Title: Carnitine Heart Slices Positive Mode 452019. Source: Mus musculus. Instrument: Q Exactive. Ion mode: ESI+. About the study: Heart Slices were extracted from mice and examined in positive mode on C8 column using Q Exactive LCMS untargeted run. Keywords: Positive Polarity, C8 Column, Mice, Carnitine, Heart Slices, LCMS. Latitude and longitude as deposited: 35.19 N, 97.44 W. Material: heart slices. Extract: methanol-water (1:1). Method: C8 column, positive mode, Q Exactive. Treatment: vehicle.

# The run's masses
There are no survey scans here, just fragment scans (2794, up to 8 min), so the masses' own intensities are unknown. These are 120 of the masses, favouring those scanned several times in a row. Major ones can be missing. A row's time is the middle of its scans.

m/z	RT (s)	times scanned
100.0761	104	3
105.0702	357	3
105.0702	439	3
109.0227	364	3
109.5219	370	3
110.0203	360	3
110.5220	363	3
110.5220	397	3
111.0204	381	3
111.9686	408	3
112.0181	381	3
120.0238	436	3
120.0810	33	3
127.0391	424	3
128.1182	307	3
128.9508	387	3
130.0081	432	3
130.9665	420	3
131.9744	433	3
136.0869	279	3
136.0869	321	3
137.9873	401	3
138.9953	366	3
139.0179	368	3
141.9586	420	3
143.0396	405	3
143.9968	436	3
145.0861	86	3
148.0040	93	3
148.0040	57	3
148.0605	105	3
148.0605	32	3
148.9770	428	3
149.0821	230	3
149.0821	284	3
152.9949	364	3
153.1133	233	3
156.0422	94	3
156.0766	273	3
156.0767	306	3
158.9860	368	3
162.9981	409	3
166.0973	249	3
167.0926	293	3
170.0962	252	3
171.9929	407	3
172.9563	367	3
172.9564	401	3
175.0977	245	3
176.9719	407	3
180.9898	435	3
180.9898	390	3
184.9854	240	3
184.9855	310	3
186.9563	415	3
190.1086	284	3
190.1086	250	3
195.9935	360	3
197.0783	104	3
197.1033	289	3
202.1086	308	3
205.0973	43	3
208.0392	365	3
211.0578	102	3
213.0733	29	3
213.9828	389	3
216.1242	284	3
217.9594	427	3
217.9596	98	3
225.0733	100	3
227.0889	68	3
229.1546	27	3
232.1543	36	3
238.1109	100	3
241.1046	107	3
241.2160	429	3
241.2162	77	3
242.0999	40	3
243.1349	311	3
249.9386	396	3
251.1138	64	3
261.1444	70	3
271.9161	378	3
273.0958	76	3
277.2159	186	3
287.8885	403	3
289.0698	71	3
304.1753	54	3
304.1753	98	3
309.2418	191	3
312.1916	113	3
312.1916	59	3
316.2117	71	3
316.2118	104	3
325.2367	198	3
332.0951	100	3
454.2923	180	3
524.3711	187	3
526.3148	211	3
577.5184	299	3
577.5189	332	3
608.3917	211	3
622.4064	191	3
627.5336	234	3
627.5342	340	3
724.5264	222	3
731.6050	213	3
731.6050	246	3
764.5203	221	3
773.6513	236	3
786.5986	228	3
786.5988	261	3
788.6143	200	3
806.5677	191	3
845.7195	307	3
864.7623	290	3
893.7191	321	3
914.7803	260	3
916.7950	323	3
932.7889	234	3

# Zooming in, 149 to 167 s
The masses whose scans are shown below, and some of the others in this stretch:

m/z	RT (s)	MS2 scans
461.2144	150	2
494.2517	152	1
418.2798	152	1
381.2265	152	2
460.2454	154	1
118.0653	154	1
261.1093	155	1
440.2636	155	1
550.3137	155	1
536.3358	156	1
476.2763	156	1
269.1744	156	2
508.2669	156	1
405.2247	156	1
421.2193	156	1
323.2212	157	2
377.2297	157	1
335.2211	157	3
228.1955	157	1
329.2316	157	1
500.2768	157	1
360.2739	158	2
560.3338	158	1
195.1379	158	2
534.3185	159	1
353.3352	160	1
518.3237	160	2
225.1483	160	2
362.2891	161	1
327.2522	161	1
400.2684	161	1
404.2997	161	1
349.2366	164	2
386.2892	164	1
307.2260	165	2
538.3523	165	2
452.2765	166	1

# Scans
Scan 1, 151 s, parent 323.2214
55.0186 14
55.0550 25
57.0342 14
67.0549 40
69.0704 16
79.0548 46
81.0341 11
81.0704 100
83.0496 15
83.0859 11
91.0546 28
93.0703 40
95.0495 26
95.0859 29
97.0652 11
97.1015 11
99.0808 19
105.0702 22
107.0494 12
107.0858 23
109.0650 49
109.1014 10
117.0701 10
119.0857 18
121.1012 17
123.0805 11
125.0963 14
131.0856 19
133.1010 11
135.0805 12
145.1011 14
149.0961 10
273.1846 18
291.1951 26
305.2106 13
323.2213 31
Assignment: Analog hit: FA 18:3;O2 | [M+H-H2O]+ | delta +30.0106 | +CH2O. Ion formula C19H31O4+. The scaffold is a hypothesis.
Fragment ions: 55.0186: C3H3O+; 55.0550: C4H7+; 57.0342: C3H5O+; 67.0549: C5H7+; 69.0704: C5H9+; 79.0548: C6H7+; 81.0341: C5H5O+; 81.0704: C6H9+; 83.0496: C5H7O+; 83.0859: C6H11+; 91.0546: C7H7+; 93.0703: C7H9+; 95.0495: C6H7O+; 95.0859: C7H11+; 97.0652: C6H9O+; 97.1015: C7H13+; 99.0808: C6H11O+; 105.0702: C8H9+; 107.0494: C7H7O+; 107.0858: C8H11+; 109.0650: C7H9O+; 109.1014: C8H13+; 117.0701: C9H9+; 119.0857: C9H11+; 121.1012: C9H13+; 123.0805: C8H11O+; 125.0963: C8H13O+ (loss of C11H18O3); 131.0856: C10H11+ (loss of C9H20O4); 133.1010: C10H13+ (loss of C9H18O4); 135.0805: C9H11O+ (loss of C10H20O3); 145.1011: C11H13+ (loss of C8H18O4); 149.0961: C10H13O+ (loss of C9H18O3); 323.2213: precursor

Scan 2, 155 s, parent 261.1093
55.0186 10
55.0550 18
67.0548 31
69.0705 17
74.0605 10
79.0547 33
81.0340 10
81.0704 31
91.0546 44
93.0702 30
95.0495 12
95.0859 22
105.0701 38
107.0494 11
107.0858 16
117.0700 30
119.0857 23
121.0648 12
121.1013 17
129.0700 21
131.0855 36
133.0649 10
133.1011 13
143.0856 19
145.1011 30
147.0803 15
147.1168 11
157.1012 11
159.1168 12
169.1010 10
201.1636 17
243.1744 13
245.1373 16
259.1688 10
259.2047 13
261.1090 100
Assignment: C13H18NaO4+; most likely C13H18O4 as [M+Na]+. No structure assigned. Another ion of the same compound would help confirm this.
Fragment ions: 55.0186: C3H3O+; 55.0550: C4H7+; 67.0548: C5H7+ (loss of C8H11NaO4); 69.0705: C5H9+ (loss of C8H9NaO4); 79.0547: C6H7+ (loss of C7H11NaO4); 81.0340: C5H5O+ (loss of C8H13NaO3); 81.0704: C6H9+ (loss of C7H9NaO4); 91.0546: C7H7+ (loss of C6H11NaO4); 93.0702: C7H9+ (loss of C6H9NaO4); 95.0495: C6H7O+ (loss of C7H11NaO3); 95.0859: C7H11+ (loss of C6H7NaO4); 105.0701: C8H9+ (loss of C5H9NaO4); 107.0494: C7H7O+ (loss of C6H11NaO3); 107.0858: C8H11+ (loss of C5H7NaO4); 117.0700: C9H9+ (loss of C4H9NaO4); 119.0857: C9H11+ (loss of C4H7NaO4); 121.0648: C8H9O+ (loss of C5H9NaO3); 121.1013: C9H13+ (loss of C4H5NaO4); 129.0700: C10H9+; 131.0855: C10H11+ (loss of C3H7NaO4); 133.0649: C9H9O+ (loss of C4H9NaO3); 133.1011: C10H13+ (loss of C3H5NaO4); 143.0856: C11H11+; 145.1011: C11H13+ (loss of C2H5NaO4); 147.0803: C10H11O+ (loss of C3H7NaO3); 147.1168: C11H15+ (loss of C2H3NaO4); 157.1012: C12H13+; 159.1168: C12H15+ (loss of CH3NaO4); 169.1010: C13H13+; 261.1090: precursor

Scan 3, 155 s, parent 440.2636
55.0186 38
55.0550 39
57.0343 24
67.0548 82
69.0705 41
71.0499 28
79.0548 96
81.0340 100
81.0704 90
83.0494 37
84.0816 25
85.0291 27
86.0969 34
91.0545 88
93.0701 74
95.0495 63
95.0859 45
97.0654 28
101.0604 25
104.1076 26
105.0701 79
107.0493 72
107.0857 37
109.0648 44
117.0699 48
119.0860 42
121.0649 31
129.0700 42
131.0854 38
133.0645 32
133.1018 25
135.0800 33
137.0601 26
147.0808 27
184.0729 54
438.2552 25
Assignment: Candidate ion formulas, none certain: C23H38NO7+, score 0.83. Assuming C23H38NO7+: assigned ions: 147.0808 C10H11O+, 137.0601 C8H9O2+, 135.0800 C9H11O+, 133.1018 C10H13+, 133.0645 C9H9O+, 131.0854 C10H11+, 129.0700 C10H9+, 121.0649 C8H9O+, 119.0860 C9H11+, 117.0699 C9H9+, 109.0648 C7H9O+, 107.0857 C8H11+, 107.0493 C7H7O+, 105.0701 C8H9+, 101.0604 C5H9O2+, 97.0654 C6H9O+, 95.0859 C7H11+, 95.0495 C6H7O+, 93.0701 C7H9+, 91.0545 C7H7+, 85.0291 C4H5O2+, 83.0494 C5H7O+, 81.0704 C6H9+, 81.0340 C5H5O+, 79.0548 C6H7+, 71.0499 C4H7O+, 69.0705 C5H9+, 67.0548 C5H7+, 57.0343 C3H5O+, 55.0550 C4H7+, 55.0186 C3H3O+. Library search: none.

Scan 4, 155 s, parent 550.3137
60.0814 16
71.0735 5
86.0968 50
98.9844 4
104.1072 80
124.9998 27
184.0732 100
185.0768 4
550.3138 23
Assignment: Ion formula C26H49NO9P+; adduct and structure open. Likely class: Glycerophospholipids.
Fragment ions: 60.0814: C3H10N+; 86.0968: C5H12N+; 98.9844: H4O4P+; 104.1072: C5H14NO+; 124.9998: C2H6O4P+; 184.0732: C5H15NO4P+; 550.3138: precursor

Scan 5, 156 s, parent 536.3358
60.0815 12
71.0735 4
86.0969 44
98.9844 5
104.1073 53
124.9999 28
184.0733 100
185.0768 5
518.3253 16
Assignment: C26H51NO8P+; most likely C26H50NO8P as [M+H]+. No structure assigned. Likely class: Glycerophospholipids.
Fragment ions: 60.0815: C3H10N+; 86.0969: C5H12N+; 98.9844: H4O4P+; 104.1073: C5H14NO+; 124.9999: C2H6O4P+; 184.0733: C5H15NO4P+; 518.3253: C26H49NO7P+ (loss of H2O)

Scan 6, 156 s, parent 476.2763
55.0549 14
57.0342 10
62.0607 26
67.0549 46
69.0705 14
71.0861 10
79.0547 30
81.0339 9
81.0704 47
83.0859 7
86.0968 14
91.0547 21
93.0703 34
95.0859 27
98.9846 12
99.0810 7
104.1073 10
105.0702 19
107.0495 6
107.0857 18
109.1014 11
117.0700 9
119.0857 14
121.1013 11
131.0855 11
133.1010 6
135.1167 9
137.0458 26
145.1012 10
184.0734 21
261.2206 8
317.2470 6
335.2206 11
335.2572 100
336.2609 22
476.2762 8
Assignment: Ion formula C23H43NO7P+; adduct and structure open. Likely class: Glycerophospholipids.
Fragment ions: 55.0549: C4H7+; 57.0342: C3H5O+; 62.0607: C2H8NO+; 67.0549: C5H7+; 69.0705: C5H9+; 71.0861: C5H11+; 79.0547: C6H7+; 81.0339: C5H5O+; 81.0704: C6H9+; 83.0859: C6H11+; 86.0968: C5H12N+; 91.0547: C7H7+; 93.0703: C7H9+; 95.0859: C7H11+; 98.9846: H4O4P+; 99.0810: C6H11O+; 104.1073: C5H14NO+; 105.0702: C8H9+; 107.0495: C7H7O+; 107.0857: C8H11+; 109.1014: C8H13+; 117.0700: C9H9+; 119.0857: C9H11+; 121.1013: C9H13+; 131.0855: C10H11+; 133.1010: C10H13+; 135.1167: C10H15+; 145.1012: C11H13+; 184.0734: C5H15NO4P+; 317.2470: C21H33O2+; 476.2762: precursor

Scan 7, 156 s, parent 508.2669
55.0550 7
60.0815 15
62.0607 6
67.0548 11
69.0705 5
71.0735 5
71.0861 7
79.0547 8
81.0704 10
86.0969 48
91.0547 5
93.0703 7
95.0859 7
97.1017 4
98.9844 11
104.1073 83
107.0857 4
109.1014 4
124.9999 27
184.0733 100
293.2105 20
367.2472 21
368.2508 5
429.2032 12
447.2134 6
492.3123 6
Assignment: By mass alone: 104.1073 C5H14NO+, 95.0859 C7H11+, 93.0703 C7H9+, 91.0547 C7H7+, 86.0969 C5H12N+, 81.0704 C6H9+, 79.0547 C6H7+, 71.0861 C5H11+, 69.0705 C5H9+, 67.0548 C5H7+, 62.0607 C2H8NO+, 60.0815 C3H10N+, 55.0550 C4H7+. Often a marker: 104.1073 (choline); isomers are possible. Candidate ion formulas, none certain: C28H39NNaO6+, score 0.09. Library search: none.

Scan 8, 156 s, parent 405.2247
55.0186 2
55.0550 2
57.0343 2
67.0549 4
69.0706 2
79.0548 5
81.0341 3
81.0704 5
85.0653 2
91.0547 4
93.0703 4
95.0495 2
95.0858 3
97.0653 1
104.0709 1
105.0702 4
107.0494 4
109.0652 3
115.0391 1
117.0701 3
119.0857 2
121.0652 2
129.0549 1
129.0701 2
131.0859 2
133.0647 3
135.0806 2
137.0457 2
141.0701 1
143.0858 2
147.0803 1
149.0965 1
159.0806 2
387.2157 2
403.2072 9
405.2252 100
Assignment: Mass differences fit H2O to 387.2157. By mass alone: 149.0965 C10H13O+, 143.0858 C11H11+, 141.0701 C11H9+, 131.0859 C10H11+, 129.0701 C10H9+, 129.0549 C6H9O3+, 121.0652 C8H9O+, 119.0857 C9H11+, 117.0701 C9H9+, 115.0391 C5H7O3+, 109.0652 C7H9O+, 107.0494 C7H7O+, 105.0702 C8H9+, 104.0709 C4H10NO2+, 97.0653 C6H9O+, 95.0858 C7H11+, 95.0495 C6H7O+, 93.0703 C7H9+, 91.0547 C7H7+, 85.0653 C5H9O+, 81.0704 C6H9+, 81.0341 C5H5O+, 79.0548 C6H7+, 69.0706 C5H9+, 67.0549 C5H7+, 57.0343 C3H5O+, 55.0550 C4H7+, 55.0186 C3H3O+. Often a marker: 91.0547 (benzyl or tropylium); isomers are possible. No confident formula. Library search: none.

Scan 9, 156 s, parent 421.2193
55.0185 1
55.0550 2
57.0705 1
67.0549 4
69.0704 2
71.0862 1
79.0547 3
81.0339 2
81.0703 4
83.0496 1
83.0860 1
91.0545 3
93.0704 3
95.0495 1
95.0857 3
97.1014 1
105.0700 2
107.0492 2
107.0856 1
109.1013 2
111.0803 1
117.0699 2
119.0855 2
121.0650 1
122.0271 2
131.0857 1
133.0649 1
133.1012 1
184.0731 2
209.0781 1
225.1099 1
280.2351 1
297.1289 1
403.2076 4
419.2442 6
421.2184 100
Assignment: Ion formula C21H34NaO7+; adduct and structure open. Another ion of the same compound would help confirm this.
Fragment ions: 55.0185: C3H3O+; 55.0550: C4H7+; 57.0705: C4H9+; 67.0549: C5H7+; 69.0704: C5H9+; 71.0862: C5H11+; 79.0547: C6H7+; 81.0339: C5H5O+; 81.0703: C6H9+; 83.0496: C5H7O+; 83.0860: C6H11+; 91.0545: C7H7+; 93.0704: C7H9+; 95.0495: C6H7O+; 95.0857: C7H11+; 97.1014: C7H13+; 105.0700: C8H9+; 107.0492: C7H7O+; 107.0856: C8H11+; 109.1013: C8H13+; 111.0803: C7H11O+; 117.0699: C9H9+; 119.0855: C9H11+; 121.0650: C8H9O+; 131.0857: C10H11+; 133.0649: C9H9O+; 133.1012: C10H13+; 209.0781: C9H14NaO4+; 225.1099: C10H18NaO4+ (loss of C11H16O3); 421.2184: precursor

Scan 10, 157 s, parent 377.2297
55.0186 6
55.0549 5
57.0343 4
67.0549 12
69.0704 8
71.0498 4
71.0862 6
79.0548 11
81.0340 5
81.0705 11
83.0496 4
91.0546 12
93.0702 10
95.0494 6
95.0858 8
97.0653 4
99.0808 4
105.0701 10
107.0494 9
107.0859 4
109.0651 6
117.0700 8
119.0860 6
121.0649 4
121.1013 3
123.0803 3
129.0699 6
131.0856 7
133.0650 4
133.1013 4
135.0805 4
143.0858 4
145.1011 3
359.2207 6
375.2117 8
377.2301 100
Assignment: Mass differences fit H2O to 359.2207. By mass alone: 145.1011 C11H13+, 143.0858 C11H11+, 133.1013 C10H13+, 131.0856 C10H11+, 129.0699 C10H9+, 121.1013 C9H13+, 119.0860 C9H11+, 117.0700 C9H9+, 109.0651 C7H9O+, 107.0859 C8H11+, 107.0494 C7H7O+, 105.0701 C8H9+, 99.0808 C6H11O+, 97.0653 C6H9O+, 95.0858 C7H11+, 95.0494 C6H7O+, 93.0702 C7H9+, 91.0546 C7H7+, 83.0496 C5H7O+, 81.0705 C6H9+, 81.0340 C5H5O+, 79.0548 C6H7+, 71.0862 C5H11+, 71.0498 C4H7O+, 69.0704 C5H9+, 67.0549 C5H7+, 57.0343 C3H5O+, 55.0549 C4H7+, 55.0186 C3H3O+. Often a marker: 91.0546 (benzyl or tropylium); isomers are possible. Candidate ion formulas, none certain: C20H34NaO5+, score 0.23. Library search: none.

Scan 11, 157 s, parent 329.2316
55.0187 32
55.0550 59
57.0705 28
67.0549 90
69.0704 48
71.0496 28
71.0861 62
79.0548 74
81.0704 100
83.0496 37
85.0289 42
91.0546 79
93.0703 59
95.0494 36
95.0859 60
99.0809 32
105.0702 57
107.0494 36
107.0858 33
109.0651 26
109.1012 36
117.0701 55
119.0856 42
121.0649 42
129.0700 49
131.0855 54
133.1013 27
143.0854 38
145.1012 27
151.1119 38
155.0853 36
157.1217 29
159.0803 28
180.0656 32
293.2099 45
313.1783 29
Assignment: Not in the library, but it fragments like Sterebin A (CC(=O)C=CC1C(C)(O)C(O)C(O)C2C(C)(C)CCCC21C) offset by +18.0106 = +H2O. That gives C18H33O5+. The scaffold is a hypothesis.
Fragment ions: 55.0187: C3H3O+; 55.0550: C4H7+; 57.0705: C4H9+; 67.0549: C5H7+; 69.0704: C5H9+; 71.0496: C4H7O+; 79.0548: C6H7+; 81.0704: C6H9+; 83.0496: C5H7O+; 91.0546: C7H7+; 93.0703: C7H9+; 95.0494: C6H7O+; 95.0859: C7H11+; 99.0809: C6H11O+; 105.0702: C8H9+; 107.0494: C7H7O+; 107.0858: C8H11+; 109.0651: C7H9O+; 109.1012: C8H13+; 117.0701: C9H9+; 119.0856: C9H11+; 121.0649: C8H9O+; 129.0700: C10H9+; 131.0855: C10H11+; 133.1013: C10H13+; 143.0854: C11H11+; 145.1012: C11H13+; 151.1119: C10H15O+ (loss of C8H18O4)

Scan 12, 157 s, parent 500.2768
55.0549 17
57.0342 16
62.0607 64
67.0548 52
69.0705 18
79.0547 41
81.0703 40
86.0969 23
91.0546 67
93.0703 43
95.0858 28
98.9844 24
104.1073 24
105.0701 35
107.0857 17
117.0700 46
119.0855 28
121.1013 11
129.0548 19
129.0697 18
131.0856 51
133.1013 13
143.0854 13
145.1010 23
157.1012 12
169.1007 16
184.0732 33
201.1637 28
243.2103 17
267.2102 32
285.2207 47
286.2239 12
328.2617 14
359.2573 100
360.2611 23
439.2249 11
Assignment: Ion formula C25H43NO7P+; adduct and structure open. Likely class: Glycerophospholipids.
Fragment ions: 55.0549: C4H7+; 57.0342: C3H5O+; 62.0607: C2H8NO+; 67.0548: C5H7+; 69.0705: C5H9+; 79.0547: C6H7+; 81.0703: C6H9+; 86.0969: C5H12N+; 91.0546: C7H7+; 93.0703: C7H9+; 95.0858: C7H11+; 98.9844: H4O4P+; 104.1073: C5H14NO+; 105.0701: C8H9+; 107.0857: C8H11+; 117.0700: C9H9+; 119.0855: C9H11+; 121.1013: C9H13+; 129.0548: C6H9O3+; 129.0697: C10H9+; 131.0856: C10H11+; 133.1013: C10H13+; 143.0854: C11H11+; 145.1010: C11H13+; 157.1012: C12H13+; 169.1007: C13H13+; 184.0732: C5H15NO4P+; 201.1637: C15H21+; 267.2102: C13H32O3P+; 439.2249: C23H36O6P+ (loss of C2H7NO)

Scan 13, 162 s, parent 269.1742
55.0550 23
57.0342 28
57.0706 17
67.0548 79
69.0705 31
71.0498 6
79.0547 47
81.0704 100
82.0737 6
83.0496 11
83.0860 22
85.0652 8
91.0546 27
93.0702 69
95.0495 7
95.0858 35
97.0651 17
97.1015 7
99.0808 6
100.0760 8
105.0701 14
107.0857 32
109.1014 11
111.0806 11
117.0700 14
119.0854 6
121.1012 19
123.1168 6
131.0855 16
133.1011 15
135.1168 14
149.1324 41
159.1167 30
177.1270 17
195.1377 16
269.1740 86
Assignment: Ion formula C15H25O4+; adduct and structure open.
Fragment ions: 55.0550: C4H7+; 57.0342: C3H5O+; 57.0706: C4H9+; 67.0548: C5H7+; 69.0705: C5H9+; 71.0498: C4H7O+ (loss of C11H18O3); 79.0547: C6H7+ (loss of C9H18O4); 81.0704: C6H9+ (loss of C9H16O4); 83.0496: C5H7O+ (loss of C10H18O3); 83.0860: C6H11+ (loss of C9H14O4); 85.0652: C5H9O+ (loss of C10H16O3); 91.0546: C7H7+ (loss of C8H18O4); 93.0702: C7H9+ (loss of C8H16O4); 95.0495: C6H7O+ (loss of C9H18O3); 95.0858: C7H11+ (loss of C8H14O4); 97.0651: C6H9O+ (loss of C9H16O3); 97.1015: C7H13+ (loss of C8H12O4); 99.0808: C6H11O+ (loss of C9H14O3); 105.0701: C8H9+ (loss of C7H16O4); 107.0857: C8H11+ (loss of C7H14O4); 109.1014: C8H13+ (loss of C7H12O4); 111.0806: C7H11O+ (loss of C8H14O3); 117.0700: C9H9+; 119.0854: C9H11+ (loss of C6H14O4); 121.1012: C9H13+ (loss of C6H12O4); 123.1168: C9H15+ (loss of C6H10O4); 131.0855: C10H11+; 133.1011: C10H13+ (loss of C5H12O4); 135.1168: C10H15+ (loss of C5H10O4); 149.1324: C11H17+ (loss of C4H8O4); 159.1167: C12H15+; 177.1270: C12H17O+ (loss of C3H8O3); 195.1377: C12H19O2+ (loss of C3H6O2); 269.1740: precursor

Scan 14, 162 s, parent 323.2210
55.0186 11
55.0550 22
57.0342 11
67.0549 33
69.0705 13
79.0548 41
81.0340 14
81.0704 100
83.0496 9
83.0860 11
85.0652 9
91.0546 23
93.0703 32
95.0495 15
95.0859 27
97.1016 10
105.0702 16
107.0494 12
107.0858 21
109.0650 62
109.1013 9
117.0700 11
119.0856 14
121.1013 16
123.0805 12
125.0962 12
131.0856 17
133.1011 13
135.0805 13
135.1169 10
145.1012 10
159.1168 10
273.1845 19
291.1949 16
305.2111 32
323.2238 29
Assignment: Ion formula C19H31O4+; adduct and structure open.
Fragment ions: 55.0186: C3H3O+; 55.0550: C4H7+; 57.0342: C3H5O+; 67.0549: C5H7+; 69.0705: C5H9+; 79.0548: C6H7+; 81.0340: C5H5O+; 81.0704: C6H9+; 83.0496: C5H7O+; 83.0860: C6H11+; 85.0652: C5H9O+; 91.0546: C7H7+; 93.0703: C7H9+; 95.0495: C6H7O+; 95.0859: C7H11+; 97.1016: C7H13+; 105.0702: C8H9+; 107.0494: C7H7O+; 107.0858: C8H11+; 109.0650: C7H9O+; 109.1013: C8H13+; 117.0700: C9H9+; 119.0856: C9H11+; 121.1013: C9H13+; 123.0805: C8H11O+; 125.0962: C8H13O+ (loss of C11H18O3); 131.0856: C10H11+ (loss of C9H20O4); 133.1011: C10H13+ (loss of C9H18O4); 135.0805: C9H11O+ (loss of C10H20O3); 135.1169: C10H15+ (loss of C9H16O4); 145.1012: C11H13+ (loss of C8H18O4); 159.1168: C12H15+ (loss of C7H16O4); 273.1845: C18H25O2+; 305.2111: C19H29O3+ (loss of H2O); 323.2238: precursor

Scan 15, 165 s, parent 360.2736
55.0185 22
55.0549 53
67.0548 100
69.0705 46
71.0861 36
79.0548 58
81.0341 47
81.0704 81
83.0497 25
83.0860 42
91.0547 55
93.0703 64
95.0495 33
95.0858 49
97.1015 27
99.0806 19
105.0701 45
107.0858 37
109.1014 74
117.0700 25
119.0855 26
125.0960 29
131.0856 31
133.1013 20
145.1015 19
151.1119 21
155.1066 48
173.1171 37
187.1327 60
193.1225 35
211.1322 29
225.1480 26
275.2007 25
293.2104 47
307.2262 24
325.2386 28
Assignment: Best ion formula, uncertain: C19H38NO5+. A better scan would help confirm this.
Fragment ions: 55.0185: C3H3O+; 55.0549: C4H7+; 67.0548: C5H7+; 69.0705: C5H9+; 71.0861: C5H11+; 79.0548: C6H7+; 81.0341: C5H5O+; 81.0704: C6H9+; 83.0497: C5H7O+; 83.0860: C6H11+; 91.0547: C7H7+; 93.0703: C7H9+; 95.0495: C6H7O+; 95.0858: C7H11+; 97.1015: C7H13+; 99.0806: C6H11O+; 105.0701: C8H9+; 107.0858: C8H11+; 109.1014: C8H13+; 117.0700: C9H9+; 119.0855: C9H11+; 125.0960: C8H13O+; 131.0856: C10H11+; 133.1013: C10H13+; 145.1015: C11H13+; 151.1119: C10H15O+; 155.1066: C9H15O2+; 173.1171: C9H17O3+ (loss of C10H21NO2); 187.1327: C10H19O3+ (loss of C9H19NO2); 193.1225: C12H17O2+; 275.2007: C18H27O2+; 325.2386: C19H33O4+ (loss of H2O + NH3)

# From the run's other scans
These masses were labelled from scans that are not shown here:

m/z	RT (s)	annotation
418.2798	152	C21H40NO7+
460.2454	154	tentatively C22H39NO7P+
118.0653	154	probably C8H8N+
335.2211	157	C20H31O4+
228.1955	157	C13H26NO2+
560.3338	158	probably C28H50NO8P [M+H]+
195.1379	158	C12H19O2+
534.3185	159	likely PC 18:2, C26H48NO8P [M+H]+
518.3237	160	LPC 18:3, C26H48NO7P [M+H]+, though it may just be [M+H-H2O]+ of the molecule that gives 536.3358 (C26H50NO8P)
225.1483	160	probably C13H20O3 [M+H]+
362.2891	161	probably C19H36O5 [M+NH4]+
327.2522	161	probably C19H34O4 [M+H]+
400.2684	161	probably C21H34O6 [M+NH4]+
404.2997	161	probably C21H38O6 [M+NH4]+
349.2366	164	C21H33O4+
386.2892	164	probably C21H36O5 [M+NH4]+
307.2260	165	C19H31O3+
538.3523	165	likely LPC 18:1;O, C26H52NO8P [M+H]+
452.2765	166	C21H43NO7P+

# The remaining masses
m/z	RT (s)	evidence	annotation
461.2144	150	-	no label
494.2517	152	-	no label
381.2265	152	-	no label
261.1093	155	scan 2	probably C13H18O4 [M+Na]+
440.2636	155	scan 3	no label
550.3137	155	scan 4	C26H49NO9P+
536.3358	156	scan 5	probably C26H50NO8P [M+H]+
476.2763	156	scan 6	C23H43NO7P+
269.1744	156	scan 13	C15H25O4+
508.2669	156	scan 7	no label
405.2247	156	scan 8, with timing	probably [M+Na]+ of the molecule that gives 400.2684 (C21H34O6)
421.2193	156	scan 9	probably C21H34NaO7+
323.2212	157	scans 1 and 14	C19H31O4+
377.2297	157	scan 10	no label
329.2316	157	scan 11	C18H33O5+
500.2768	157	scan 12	C25H43NO7P+
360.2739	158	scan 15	tentatively C19H38NO5+
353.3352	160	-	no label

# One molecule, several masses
- At 161 s, 2 masses probably come from one molecule, C21H34O6: 400.2684 [M+NH4]+ and 405.2247 [M+Na]+.